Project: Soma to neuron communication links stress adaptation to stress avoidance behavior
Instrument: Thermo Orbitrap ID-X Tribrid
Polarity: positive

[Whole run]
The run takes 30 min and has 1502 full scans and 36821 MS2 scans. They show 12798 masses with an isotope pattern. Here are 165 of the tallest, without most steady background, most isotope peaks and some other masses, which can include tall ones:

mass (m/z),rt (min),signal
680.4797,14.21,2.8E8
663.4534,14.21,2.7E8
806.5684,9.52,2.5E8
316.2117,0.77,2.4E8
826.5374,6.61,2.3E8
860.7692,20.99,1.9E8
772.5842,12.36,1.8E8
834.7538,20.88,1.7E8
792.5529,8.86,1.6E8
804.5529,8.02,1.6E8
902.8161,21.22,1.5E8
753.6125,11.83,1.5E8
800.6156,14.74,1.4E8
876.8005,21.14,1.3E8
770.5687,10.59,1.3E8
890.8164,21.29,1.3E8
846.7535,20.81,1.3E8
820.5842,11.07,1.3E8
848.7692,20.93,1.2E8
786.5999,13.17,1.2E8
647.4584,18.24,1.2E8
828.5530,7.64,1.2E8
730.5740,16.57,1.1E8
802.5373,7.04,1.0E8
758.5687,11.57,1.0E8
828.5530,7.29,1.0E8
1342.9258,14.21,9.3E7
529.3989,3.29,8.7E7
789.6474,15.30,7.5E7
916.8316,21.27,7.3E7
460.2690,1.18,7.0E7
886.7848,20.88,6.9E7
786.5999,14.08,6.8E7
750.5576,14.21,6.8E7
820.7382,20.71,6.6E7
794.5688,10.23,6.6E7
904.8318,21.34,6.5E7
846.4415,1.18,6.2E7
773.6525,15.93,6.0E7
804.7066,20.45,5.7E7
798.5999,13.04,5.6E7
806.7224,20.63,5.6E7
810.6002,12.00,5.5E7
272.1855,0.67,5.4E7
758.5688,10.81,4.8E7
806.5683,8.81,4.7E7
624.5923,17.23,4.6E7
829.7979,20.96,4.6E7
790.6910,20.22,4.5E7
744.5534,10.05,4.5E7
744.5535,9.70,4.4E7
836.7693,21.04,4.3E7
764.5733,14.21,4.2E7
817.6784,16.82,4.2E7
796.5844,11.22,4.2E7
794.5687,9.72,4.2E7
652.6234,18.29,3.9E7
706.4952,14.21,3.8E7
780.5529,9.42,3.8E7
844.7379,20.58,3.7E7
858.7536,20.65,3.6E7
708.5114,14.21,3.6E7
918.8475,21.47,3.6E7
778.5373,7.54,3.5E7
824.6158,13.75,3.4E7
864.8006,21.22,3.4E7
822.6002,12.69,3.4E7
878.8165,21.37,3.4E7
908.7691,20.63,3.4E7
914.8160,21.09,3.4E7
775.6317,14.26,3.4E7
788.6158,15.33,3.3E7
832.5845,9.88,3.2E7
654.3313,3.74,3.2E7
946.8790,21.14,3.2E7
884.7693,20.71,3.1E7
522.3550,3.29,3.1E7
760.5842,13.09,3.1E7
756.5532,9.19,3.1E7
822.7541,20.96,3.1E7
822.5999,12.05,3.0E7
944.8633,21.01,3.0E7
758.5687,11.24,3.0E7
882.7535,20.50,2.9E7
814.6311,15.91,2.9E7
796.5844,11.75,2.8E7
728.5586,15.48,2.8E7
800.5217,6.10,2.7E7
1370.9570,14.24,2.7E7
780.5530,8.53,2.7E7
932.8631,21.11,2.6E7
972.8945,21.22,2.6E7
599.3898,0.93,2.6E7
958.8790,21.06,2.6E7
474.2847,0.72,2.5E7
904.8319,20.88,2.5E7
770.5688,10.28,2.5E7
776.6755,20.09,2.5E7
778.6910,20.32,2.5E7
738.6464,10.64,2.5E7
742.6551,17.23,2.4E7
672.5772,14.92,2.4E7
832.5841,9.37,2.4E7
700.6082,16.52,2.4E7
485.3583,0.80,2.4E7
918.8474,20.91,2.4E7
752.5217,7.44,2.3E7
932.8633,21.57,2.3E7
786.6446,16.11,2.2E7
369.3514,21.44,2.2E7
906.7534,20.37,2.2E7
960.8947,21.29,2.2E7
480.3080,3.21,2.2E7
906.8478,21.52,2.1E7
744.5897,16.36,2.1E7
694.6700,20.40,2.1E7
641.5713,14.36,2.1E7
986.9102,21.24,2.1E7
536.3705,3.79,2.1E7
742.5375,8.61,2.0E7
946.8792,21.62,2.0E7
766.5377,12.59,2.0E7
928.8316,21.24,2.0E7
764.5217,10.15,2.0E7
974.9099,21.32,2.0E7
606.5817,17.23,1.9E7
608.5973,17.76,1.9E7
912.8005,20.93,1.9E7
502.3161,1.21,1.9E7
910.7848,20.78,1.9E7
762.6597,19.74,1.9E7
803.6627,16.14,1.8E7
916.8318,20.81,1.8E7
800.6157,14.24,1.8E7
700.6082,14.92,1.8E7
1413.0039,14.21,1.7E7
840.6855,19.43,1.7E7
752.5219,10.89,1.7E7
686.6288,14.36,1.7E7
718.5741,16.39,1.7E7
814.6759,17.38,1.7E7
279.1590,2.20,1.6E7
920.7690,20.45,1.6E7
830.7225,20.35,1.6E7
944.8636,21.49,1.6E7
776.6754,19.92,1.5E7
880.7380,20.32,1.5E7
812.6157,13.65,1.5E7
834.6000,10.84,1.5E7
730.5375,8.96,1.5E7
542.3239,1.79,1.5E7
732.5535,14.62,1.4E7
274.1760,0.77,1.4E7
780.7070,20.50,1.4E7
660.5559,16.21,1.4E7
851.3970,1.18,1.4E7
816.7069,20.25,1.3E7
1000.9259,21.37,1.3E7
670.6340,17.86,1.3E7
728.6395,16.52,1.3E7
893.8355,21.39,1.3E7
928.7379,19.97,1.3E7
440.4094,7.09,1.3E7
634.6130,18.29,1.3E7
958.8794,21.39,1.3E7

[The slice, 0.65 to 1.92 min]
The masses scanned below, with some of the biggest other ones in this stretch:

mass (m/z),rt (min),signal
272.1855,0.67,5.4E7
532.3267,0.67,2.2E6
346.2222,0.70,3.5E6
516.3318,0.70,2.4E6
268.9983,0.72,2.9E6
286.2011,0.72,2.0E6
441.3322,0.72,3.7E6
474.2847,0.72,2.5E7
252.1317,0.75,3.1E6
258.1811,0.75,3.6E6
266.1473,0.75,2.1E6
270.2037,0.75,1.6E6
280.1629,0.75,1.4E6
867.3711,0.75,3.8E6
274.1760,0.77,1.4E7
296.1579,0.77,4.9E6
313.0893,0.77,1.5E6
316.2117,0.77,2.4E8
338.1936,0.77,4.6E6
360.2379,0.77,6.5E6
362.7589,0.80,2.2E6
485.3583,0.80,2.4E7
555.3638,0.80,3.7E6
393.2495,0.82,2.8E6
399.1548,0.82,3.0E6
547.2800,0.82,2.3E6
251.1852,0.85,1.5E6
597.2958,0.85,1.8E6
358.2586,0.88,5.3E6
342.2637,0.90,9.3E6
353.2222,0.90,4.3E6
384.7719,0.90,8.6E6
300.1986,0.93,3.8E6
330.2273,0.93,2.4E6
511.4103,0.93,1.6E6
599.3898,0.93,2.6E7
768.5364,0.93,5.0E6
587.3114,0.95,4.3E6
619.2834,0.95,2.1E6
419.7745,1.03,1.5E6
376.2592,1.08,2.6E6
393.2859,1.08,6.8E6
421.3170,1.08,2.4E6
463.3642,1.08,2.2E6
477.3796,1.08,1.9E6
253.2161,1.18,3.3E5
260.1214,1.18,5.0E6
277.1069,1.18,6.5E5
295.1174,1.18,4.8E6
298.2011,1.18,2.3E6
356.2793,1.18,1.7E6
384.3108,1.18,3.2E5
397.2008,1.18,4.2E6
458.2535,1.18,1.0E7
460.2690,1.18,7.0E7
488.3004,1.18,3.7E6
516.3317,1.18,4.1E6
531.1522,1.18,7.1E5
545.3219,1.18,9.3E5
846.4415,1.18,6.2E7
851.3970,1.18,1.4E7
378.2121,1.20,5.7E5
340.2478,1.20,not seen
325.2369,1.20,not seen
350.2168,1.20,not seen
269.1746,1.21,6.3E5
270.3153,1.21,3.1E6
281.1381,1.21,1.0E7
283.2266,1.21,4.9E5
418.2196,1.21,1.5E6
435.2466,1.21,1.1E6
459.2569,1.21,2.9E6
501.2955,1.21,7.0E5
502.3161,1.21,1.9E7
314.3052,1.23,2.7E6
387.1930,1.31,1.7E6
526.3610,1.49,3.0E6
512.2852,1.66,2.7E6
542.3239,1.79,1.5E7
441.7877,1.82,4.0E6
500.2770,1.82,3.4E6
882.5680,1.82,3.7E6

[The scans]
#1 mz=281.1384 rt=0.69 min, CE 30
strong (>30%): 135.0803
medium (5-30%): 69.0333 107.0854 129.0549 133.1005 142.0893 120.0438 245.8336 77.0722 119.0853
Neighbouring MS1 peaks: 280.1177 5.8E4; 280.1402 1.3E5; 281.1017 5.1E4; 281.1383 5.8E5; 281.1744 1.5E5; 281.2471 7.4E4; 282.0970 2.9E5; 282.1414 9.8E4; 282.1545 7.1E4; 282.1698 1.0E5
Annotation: The ion is C15H21O5+. Confidence 0.99.
Candidates for C15H20O5 [M+H]+, with the chance of each:
- C=CC1=CC=C(C2OCC3OC(O)CC(O)C3O2)CC1: 0.07
- C=C(C)C(=O)OC1CC2CC(CC3CCC(=O)O3)C1O2: 0.04
- not listed: 0.89
Peak assignments:
- 69.0333 = C4H5O+
- 107.0854 = C8H11+ loss of C7H10O5
- 119.0853 = C9H11+ loss of C6H10O5
- 129.0549 = C6H9O3+ loss of C9H12O2
- 133.1005 = C10H13+ loss of C5H8O5
- 135.0803 = C9H11O+ loss of C6H10O4

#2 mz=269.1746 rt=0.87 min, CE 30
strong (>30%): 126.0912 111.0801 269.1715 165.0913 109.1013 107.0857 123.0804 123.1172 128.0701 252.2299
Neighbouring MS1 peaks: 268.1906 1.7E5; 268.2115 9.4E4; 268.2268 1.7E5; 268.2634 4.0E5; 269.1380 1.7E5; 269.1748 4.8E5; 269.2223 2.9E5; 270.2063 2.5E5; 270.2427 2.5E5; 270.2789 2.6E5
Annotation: The ion is C15H25O4+. A better scan would help confirm this. Confidence 0.96. The spectrum may be mixed.
Peak assignments:
- 107.0857 = C8H11+ loss of C7H14O4
- 109.1013 = C8H13+ loss of C7H12O4
- 111.0801 = C7H11O+ loss of C8H14O3
- 123.0804 = C8H11O+ loss of C7H14O3
- 123.1172 = C9H15+ loss of C6H10O4
- 165.0913 = C10H13O2+ loss of C5H12O2
- 269.1715 = C15H25O4+ (precursor)

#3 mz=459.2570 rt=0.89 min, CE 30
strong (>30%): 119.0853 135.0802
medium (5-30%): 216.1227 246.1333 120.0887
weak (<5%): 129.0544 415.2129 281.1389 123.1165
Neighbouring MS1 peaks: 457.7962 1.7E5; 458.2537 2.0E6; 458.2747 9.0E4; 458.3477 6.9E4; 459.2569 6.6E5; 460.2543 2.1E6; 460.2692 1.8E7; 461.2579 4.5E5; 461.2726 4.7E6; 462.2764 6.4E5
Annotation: By mass alone: 135.0802 C9H11O+, 119.0853 C9H11+.

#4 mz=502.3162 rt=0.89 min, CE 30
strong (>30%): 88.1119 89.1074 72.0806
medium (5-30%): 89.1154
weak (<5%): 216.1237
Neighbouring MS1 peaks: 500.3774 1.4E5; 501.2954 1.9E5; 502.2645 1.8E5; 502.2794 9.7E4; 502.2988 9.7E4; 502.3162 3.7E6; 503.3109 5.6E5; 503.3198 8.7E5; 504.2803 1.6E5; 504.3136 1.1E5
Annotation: By mass alone: 89.1074 C4H13N2+, 88.1119 C5H14N+, 72.0806 C4H10N+.

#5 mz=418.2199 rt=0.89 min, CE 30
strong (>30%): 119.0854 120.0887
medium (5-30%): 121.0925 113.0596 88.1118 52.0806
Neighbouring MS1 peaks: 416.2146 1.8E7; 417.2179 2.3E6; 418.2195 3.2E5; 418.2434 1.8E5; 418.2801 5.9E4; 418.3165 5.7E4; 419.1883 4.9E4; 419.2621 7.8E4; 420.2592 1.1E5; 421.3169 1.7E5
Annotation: By mass alone: 119.0854 C9H11+, 113.0596 C6H9O2+, 88.1118 C5H14N+.

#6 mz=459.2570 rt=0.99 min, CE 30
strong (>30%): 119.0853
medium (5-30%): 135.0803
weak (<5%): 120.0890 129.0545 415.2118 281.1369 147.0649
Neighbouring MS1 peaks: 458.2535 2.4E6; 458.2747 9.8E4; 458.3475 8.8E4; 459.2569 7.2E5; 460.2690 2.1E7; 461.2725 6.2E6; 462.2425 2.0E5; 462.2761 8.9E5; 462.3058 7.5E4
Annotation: By mass alone: 135.0803 C9H11O+, 119.0853 C9H11+.

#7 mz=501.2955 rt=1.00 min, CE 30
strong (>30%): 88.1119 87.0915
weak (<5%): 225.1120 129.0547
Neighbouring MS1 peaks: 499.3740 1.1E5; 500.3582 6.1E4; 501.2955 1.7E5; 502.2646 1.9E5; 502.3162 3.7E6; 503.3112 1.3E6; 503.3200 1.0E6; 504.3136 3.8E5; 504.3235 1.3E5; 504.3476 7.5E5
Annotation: Candidate ion formulas, none certain: C28H41N2O6+ 0.82. Assuming C28H41N2O6+: assigned product ions: 225.1120 C12H17O4+, 88.1119 C5H14N+, 87.0915 C4H11N2+.

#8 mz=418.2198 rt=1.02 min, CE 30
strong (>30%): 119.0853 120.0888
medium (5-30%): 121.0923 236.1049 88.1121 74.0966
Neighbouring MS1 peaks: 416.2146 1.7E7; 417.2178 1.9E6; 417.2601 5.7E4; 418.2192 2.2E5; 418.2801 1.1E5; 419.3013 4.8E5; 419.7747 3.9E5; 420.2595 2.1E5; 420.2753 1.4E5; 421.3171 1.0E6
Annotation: By mass alone: 119.0853 C9H11+, 88.1121 C5H14N+, 74.0966 C4H12N+.

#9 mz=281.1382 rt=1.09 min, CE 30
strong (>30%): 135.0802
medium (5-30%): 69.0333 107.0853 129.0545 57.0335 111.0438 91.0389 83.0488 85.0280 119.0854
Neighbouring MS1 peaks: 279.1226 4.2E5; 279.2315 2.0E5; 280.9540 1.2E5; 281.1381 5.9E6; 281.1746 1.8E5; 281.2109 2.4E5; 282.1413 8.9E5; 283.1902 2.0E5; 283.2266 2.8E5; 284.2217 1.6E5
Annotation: The ion is C15H21O5+. Confidence 1.00.
Candidates for C15H22O6 [M+H-H2O]+, with the chance of each:
- Cc1ccc(C2OC(CO)C(O)C(C(O)CO)O2)cc1C: 0.27
- Cc1ccc(C2OCC(O)C(C(O)C(O)CO)O2)cc1C: 0.09
- Cc1ccc(C2OCC(O)C(C(O)C(O)CO)O2)c(C)c1: 0.07
- not listed: 0.57
Peak assignments:
- 57.0335 = C3H5O+
- 69.0333 = C4H5O+
- 83.0488 = C5H7O+ loss of C10H14O4
- 85.0280 = C4H5O2+ loss of C11H16O3
- 91.0389 = C3H7O3+ loss of C12H14O2
- 107.0853 = C8H11+ loss of C7H10O5
- 111.0438 = C6H7O2+ loss of C9H14O3
- 119.0854 = C9H11+ loss of C6H10O5
- 129.0545 = C6H9O3+ loss of C9H12O2
- 135.0802 = C9H11O+ loss of C6H10O4

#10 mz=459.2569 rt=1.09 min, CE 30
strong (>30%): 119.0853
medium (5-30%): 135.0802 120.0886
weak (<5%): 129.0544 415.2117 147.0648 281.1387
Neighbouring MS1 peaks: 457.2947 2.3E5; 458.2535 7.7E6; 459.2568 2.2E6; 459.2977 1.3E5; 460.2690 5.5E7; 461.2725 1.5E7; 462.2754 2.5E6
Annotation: By mass alone: 135.0802 C9H11O+, 119.0853 C9H11+.

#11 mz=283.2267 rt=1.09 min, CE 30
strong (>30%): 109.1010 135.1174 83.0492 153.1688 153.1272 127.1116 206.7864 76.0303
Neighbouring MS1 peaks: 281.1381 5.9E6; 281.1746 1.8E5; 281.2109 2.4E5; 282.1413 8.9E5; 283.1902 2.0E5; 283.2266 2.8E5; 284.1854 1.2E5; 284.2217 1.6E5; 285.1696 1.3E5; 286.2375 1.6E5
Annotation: Tentative composition C17H31O3+. A better scan would help confirm this. Confidence 0.78.
Candidates for C17H30O3 [M+H]+, with the chance of each:
- Listenolide, CCCCCCCCCCCC=C1C(=O)OC(C)C1O: 0.12
- 5-hydroxy-3,4-dimethyl-5-undecylfuran-2-one, CCCCCCCCCCCC1(O)OC(=O)C(C)=C1C: 0.09
- not listed: 0.79
Peak assignments:
- 76.0303 = C6H4+•
- 83.0492 = C5H7O+
- 109.1010 = C8H13+ loss of C9H18O3
- 127.1116 = C8H15O+ loss of C9H16O2
- 135.1174 = C10H15+ loss of C7H16O3
- 153.1272 = C10H17O+ loss of C7H14O2

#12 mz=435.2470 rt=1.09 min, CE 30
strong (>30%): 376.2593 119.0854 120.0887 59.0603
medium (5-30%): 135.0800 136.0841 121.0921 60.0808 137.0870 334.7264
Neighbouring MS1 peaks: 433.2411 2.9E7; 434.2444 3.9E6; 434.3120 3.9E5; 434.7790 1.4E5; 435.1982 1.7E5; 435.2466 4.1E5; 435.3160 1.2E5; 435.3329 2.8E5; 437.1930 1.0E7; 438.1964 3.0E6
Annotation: By mass alone: 135.0800 C9H11O+, 119.0854 C9H11+, 60.0808 C3H10N+, 59.0603 C2H7N2+. The spectrum may be mixed.

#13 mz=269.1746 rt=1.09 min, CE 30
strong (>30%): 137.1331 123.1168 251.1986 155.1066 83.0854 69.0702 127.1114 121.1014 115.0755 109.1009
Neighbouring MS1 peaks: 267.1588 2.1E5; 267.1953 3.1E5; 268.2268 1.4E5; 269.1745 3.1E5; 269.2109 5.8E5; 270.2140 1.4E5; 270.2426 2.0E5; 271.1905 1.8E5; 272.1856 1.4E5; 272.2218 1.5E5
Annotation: Tentative composition C15H25O4+. Confidence 0.69. The spectrum may be mixed.
Peak assignments:
- 69.0702 = C5H9+
- 83.0854 = C6H11+ loss of C9H14O4
- 109.1009 = C8H13+ loss of C7H12O4
- 115.0755 = C6H11O2+ loss of C9H14O2
- 121.1014 = C9H13+ loss of C6H12O4
- 123.1168 = C9H15+ loss of C6H10O4
- 127.1114 = C8H15O+ loss of C7H10O3
- 137.1331 = C10H17+ loss of C5H8O4
- 155.1066 = C9H15O2+ loss of C6H10O2

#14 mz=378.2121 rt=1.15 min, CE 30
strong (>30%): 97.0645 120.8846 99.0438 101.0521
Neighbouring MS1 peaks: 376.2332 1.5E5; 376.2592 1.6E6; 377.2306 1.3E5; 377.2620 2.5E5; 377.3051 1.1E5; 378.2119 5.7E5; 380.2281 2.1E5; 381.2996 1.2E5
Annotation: C17H32NO8+; most likely C17H28O8 as [M+NH4]+. No structure assigned. A better scan would help confirm this. Confidence 0.86.
Candidates for C17H28O8 [M+NH4]+, with the chance of each:
- C(OCC(COCC1CO1)(COCC1CO1)COCC1CO1)C1CO1: 0.34
- CCC(=O)OCC(COC(=O)CC)(COC(=O)CC)COC(=O)CC: 0.05
- not listed: 0.61
Peak assignments:
- 97.0645 = C6H9O+
- 99.0438 = C5H7O2+

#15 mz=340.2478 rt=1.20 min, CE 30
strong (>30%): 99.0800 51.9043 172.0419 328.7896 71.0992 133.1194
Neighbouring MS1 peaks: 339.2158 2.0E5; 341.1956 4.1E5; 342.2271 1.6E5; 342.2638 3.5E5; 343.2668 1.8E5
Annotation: Tentative composition C19H34NO4+. Some main peaks are unassigned, so the spectrum may be mixed.

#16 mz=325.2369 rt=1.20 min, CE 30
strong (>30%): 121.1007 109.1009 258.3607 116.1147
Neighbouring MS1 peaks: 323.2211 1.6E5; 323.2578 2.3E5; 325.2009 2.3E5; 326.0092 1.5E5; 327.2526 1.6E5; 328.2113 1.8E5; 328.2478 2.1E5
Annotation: Tentative composition C19H33O4+. Confidence 0.86.
Peak assignments:
- 109.1009 = C8H13+
- 121.1007 = C9H13+

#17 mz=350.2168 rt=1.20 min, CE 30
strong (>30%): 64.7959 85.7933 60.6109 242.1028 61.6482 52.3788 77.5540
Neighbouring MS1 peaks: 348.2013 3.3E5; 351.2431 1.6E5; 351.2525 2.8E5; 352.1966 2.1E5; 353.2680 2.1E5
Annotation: Tentative composition C16H32NO7+. A better scan would help confirm this. Some main peaks are unassigned, so the spectrum may be mixed.

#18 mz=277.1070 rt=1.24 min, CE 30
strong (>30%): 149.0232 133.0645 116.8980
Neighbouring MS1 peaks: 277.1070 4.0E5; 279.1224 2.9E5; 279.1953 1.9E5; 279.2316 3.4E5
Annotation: The ion is C15H17O5+. Confidence 0.98.
Peak assignments:
- 133.0645 = C9H9O+ loss of C6H8O4
- 149.0232 = C8H5O3+ loss of C7H12O2

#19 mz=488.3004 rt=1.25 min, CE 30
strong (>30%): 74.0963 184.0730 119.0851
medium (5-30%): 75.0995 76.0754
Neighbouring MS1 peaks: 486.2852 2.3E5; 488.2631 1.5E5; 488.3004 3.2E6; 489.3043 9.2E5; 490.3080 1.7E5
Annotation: Candidate ion formulas, none certain: C28H42NO6+ 0.88. Assuming C28H42NO6+: assigned product ions: 119.0851 C9H11+, 76.0754 C3H10NO+, 74.0963 C4H12N+.

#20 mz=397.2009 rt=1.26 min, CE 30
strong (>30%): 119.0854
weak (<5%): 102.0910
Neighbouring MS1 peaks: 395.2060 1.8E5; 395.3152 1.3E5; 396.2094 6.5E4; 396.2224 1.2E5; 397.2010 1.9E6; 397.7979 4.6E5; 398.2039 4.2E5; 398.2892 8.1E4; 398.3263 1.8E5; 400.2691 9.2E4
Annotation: The ion is C24H29O5+. Confidence 0.96.
Peak assignments:
- 119.0854 = C9H11+

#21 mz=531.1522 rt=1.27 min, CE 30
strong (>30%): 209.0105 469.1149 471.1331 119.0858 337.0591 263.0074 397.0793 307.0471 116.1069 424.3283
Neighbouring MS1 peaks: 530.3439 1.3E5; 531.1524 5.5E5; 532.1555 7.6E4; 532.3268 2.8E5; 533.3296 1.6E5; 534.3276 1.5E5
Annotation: By mass alone: 116.1069 C6H14NO+.

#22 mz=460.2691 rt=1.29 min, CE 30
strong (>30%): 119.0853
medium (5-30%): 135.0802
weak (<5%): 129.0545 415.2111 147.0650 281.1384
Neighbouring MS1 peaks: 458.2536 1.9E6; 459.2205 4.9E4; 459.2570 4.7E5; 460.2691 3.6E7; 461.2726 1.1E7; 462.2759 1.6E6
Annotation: The ion is best explained as C26H38NO6+.
Peak assignments:
- 119.0853 = C9H11+
- 129.0545 = C6H9O3+
- 135.0802 = C9H11O+
- 415.2111 = C24H31O6+ loss of C2H7N

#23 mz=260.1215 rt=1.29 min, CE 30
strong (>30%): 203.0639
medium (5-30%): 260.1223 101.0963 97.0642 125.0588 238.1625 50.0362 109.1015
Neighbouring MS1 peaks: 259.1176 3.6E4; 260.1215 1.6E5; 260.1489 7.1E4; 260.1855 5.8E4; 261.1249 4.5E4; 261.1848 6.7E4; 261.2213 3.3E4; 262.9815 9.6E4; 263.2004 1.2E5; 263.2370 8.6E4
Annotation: No confident match or formula.

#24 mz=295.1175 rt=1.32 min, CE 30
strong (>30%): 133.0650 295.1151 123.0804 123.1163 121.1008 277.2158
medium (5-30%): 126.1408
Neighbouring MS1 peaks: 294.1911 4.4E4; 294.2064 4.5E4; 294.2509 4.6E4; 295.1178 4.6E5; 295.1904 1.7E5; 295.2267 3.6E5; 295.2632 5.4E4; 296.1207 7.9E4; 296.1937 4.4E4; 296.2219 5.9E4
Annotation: Losses from the precursor: C6H10O5 to 133.0650. Candidate ion formulas, none certain: C15H19O6+ 0.91. The first would be C15H18O6 as [M+H]+. Assuming C15H19O6+: assigned product ions: 133.0650 C9H9O+, 123.1163 C9H15+, 123.0804 C8H11O+, 121.1008 C9H13+. The spectrum may be mixed.

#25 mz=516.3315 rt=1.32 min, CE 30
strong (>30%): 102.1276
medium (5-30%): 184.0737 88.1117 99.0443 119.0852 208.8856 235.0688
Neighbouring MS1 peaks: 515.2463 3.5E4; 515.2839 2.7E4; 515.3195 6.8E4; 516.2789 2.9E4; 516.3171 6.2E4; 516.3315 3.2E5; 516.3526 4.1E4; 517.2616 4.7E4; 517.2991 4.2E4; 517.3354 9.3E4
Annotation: By mass alone: 119.0852 C9H11+, 102.1276 C6H16N+, 88.1117 C5H14N+.

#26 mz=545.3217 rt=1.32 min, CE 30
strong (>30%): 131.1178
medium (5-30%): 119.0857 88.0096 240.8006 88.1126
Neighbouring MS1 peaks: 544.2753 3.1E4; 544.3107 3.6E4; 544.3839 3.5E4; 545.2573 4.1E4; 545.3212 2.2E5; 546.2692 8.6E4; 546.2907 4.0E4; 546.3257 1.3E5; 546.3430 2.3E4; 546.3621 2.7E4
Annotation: Candidate ion formulas, none certain: C30H45N2O7+ 0.55. Assuming C30H45N2O7+: fragment formulas: 131.1178 C6H15N2O+, 119.0857 C9H11+, 88.1126 C5H14N+.

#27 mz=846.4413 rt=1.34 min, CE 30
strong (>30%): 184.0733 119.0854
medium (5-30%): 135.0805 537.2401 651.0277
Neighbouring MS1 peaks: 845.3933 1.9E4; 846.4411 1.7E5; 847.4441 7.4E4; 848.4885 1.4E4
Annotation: By mass alone: 135.0805 C9H11O+, 119.0854 C9H11+.

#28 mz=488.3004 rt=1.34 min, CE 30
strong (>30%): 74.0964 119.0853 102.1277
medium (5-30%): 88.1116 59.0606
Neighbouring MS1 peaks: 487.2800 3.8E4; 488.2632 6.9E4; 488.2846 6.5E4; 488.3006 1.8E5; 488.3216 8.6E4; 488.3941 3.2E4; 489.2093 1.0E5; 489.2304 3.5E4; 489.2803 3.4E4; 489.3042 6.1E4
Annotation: Tentative composition C28H42NO6+. A better scan would help confirm this. Confidence 0.79. The spectrum may be mixed.
Peak assignments:
- 74.0964 = C4H12N+
- 88.1116 = C5H14N+
- 102.1277 = C6H16N+
- 119.0853 = C9H11+

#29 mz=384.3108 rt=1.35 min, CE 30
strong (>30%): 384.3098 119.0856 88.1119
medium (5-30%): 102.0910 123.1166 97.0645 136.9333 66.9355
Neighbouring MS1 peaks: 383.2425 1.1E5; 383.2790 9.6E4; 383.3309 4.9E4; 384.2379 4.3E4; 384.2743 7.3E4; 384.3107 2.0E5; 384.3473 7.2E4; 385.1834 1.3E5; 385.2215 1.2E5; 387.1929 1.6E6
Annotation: Tentative composition C22H42NO4+. A better scan would help confirm this. Confidence 0.88. The spectrum may be mixed.
Peak assignments:
- 88.1119 = C5H14N+
- 97.0645 = C6H9O+
- 102.0910 = C5H12NO+
- 119.0856 = C9H11+
- 123.1166 = C9H15+
- 384.3098 = C22H42NO4+ (precursor)

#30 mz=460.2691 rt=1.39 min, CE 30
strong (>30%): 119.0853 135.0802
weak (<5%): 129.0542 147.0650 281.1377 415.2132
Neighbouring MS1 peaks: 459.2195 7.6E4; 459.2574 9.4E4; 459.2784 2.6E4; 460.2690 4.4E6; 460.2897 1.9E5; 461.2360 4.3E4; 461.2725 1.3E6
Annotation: Formula only (level 4): ion C26H38NO6+; adduct uncertain.
Peak assignments:
- 119.0853 = C9H11+
- 129.0542 = C6H9O3+
- 135.0802 = C9H11O+
- 147.0650 = C6H11O4+

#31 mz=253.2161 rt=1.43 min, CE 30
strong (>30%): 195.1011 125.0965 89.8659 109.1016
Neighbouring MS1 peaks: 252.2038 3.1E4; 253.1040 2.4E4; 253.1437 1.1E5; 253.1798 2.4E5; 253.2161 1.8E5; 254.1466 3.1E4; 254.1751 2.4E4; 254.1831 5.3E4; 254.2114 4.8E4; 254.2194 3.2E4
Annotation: Tentative composition C16H29O2+. The spectrum may be mixed.

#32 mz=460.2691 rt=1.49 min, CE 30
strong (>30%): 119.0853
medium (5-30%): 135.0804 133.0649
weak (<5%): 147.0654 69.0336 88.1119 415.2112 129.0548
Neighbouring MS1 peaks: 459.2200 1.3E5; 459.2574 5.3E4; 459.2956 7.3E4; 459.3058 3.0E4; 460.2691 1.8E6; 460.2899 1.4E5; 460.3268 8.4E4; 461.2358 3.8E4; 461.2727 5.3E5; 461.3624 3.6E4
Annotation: Level 4: C26H38NO6+.
Peak assignments:
- 119.0853 = C9H11+
- 133.0649 = C9H9O+
- 135.0804 = C9H11O+

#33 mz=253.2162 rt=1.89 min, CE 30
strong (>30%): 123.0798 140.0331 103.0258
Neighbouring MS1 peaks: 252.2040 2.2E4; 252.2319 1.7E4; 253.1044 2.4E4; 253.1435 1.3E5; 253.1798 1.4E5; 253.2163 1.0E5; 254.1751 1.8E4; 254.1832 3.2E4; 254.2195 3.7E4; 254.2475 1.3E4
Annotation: Tentative composition C16H29O2+. The spectrum may be mixed.

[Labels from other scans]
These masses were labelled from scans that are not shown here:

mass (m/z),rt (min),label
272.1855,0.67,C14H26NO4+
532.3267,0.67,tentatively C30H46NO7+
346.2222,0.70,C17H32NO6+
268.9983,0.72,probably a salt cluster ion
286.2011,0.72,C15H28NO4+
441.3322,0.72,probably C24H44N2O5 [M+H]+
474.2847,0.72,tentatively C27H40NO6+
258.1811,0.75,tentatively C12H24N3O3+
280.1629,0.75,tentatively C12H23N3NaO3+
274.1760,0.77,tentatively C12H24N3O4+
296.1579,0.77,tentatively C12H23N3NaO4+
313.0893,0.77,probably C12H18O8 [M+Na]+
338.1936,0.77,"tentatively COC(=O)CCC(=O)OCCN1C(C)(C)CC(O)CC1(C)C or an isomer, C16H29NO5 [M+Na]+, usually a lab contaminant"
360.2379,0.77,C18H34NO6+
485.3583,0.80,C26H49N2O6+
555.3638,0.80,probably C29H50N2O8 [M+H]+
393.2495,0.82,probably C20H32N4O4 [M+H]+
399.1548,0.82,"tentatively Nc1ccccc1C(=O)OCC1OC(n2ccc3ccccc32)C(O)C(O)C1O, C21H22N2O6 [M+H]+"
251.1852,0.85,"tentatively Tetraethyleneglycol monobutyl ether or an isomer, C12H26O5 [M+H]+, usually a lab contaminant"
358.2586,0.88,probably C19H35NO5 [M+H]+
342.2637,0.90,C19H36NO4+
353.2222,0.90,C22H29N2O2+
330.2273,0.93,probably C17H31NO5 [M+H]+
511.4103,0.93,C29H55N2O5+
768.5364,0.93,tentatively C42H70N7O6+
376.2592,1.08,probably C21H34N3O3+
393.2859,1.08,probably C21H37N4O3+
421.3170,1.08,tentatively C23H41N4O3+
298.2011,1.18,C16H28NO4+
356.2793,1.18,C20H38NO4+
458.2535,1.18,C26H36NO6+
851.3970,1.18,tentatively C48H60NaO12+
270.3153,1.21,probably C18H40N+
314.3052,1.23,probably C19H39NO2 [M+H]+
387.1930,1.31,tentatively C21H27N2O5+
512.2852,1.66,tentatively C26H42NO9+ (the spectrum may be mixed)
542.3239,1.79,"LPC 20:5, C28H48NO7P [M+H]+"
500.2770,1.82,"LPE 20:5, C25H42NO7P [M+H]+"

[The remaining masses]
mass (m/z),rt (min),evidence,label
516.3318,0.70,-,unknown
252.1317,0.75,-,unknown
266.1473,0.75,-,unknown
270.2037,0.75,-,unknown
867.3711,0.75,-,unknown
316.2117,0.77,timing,"probably [M+H]+ of the molecule that gives 338.1936 (tentatively COC(=O)CCC(=O)OCCN1C(C)(C)CC(O)CC1(C)C or an isomer), usually a lab contaminant"
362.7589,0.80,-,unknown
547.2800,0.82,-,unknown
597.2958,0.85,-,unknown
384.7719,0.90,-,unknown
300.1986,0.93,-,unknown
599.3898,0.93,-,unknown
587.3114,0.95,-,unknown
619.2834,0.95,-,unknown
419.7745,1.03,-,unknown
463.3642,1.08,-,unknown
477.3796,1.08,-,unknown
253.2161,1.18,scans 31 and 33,tentatively C16H29O2+ (the spectrum may be mixed)
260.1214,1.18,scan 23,unknown
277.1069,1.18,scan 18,C15H17O5+
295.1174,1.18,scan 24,unknown
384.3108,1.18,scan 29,tentatively C22H42NO4+ (the spectrum may be mixed)
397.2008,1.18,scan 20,C24H29O5+
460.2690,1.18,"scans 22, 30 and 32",C26H38NO6+
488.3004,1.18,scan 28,tentatively C28H42NO6+ (the spectrum may be mixed)
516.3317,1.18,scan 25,unknown
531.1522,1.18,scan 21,unknown
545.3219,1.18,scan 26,unknown
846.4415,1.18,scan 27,unknown
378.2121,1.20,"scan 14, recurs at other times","probably C17H28O8 [M+NH4]+ (perhaps background, or a peak's tail)"
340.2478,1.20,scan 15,"tentatively C19H34NO4+ (the spectrum may be mixed) (not in the survey scan, so doubtful)"
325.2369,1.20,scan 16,"tentatively C19H33O4+ (not in the survey scan, so doubtful)"
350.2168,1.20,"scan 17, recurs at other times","tentatively C16H32NO7+ (the spectrum may be mixed) (not in the survey scan, so doubtful) (perhaps background, or a peak's tail)"
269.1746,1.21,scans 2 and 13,probably C15H25O4+ (the spectrum may be mixed)
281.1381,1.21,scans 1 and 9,C15H21O5+
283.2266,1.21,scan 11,tentatively C17H31O3+
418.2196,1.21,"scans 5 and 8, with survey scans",probably an isotope peak of 415.2113
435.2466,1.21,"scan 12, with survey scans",probably an isotope peak of 432.2378
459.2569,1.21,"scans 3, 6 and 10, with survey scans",probably an isotope peak of 458.2535
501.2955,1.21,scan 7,unknown
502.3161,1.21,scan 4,unknown
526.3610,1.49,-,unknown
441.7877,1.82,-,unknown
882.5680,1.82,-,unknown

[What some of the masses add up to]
- At 0.77 min, 2 masses probably come from one molecule, tentatively COC(=O)CCC(=O)OCCN1C(C)(C)CC(O)CC1(C)C or an isomer (C16H29NO5), usually a lab contaminant: 338.1936 [M+Na]+ and 316.2117 [M+H]+.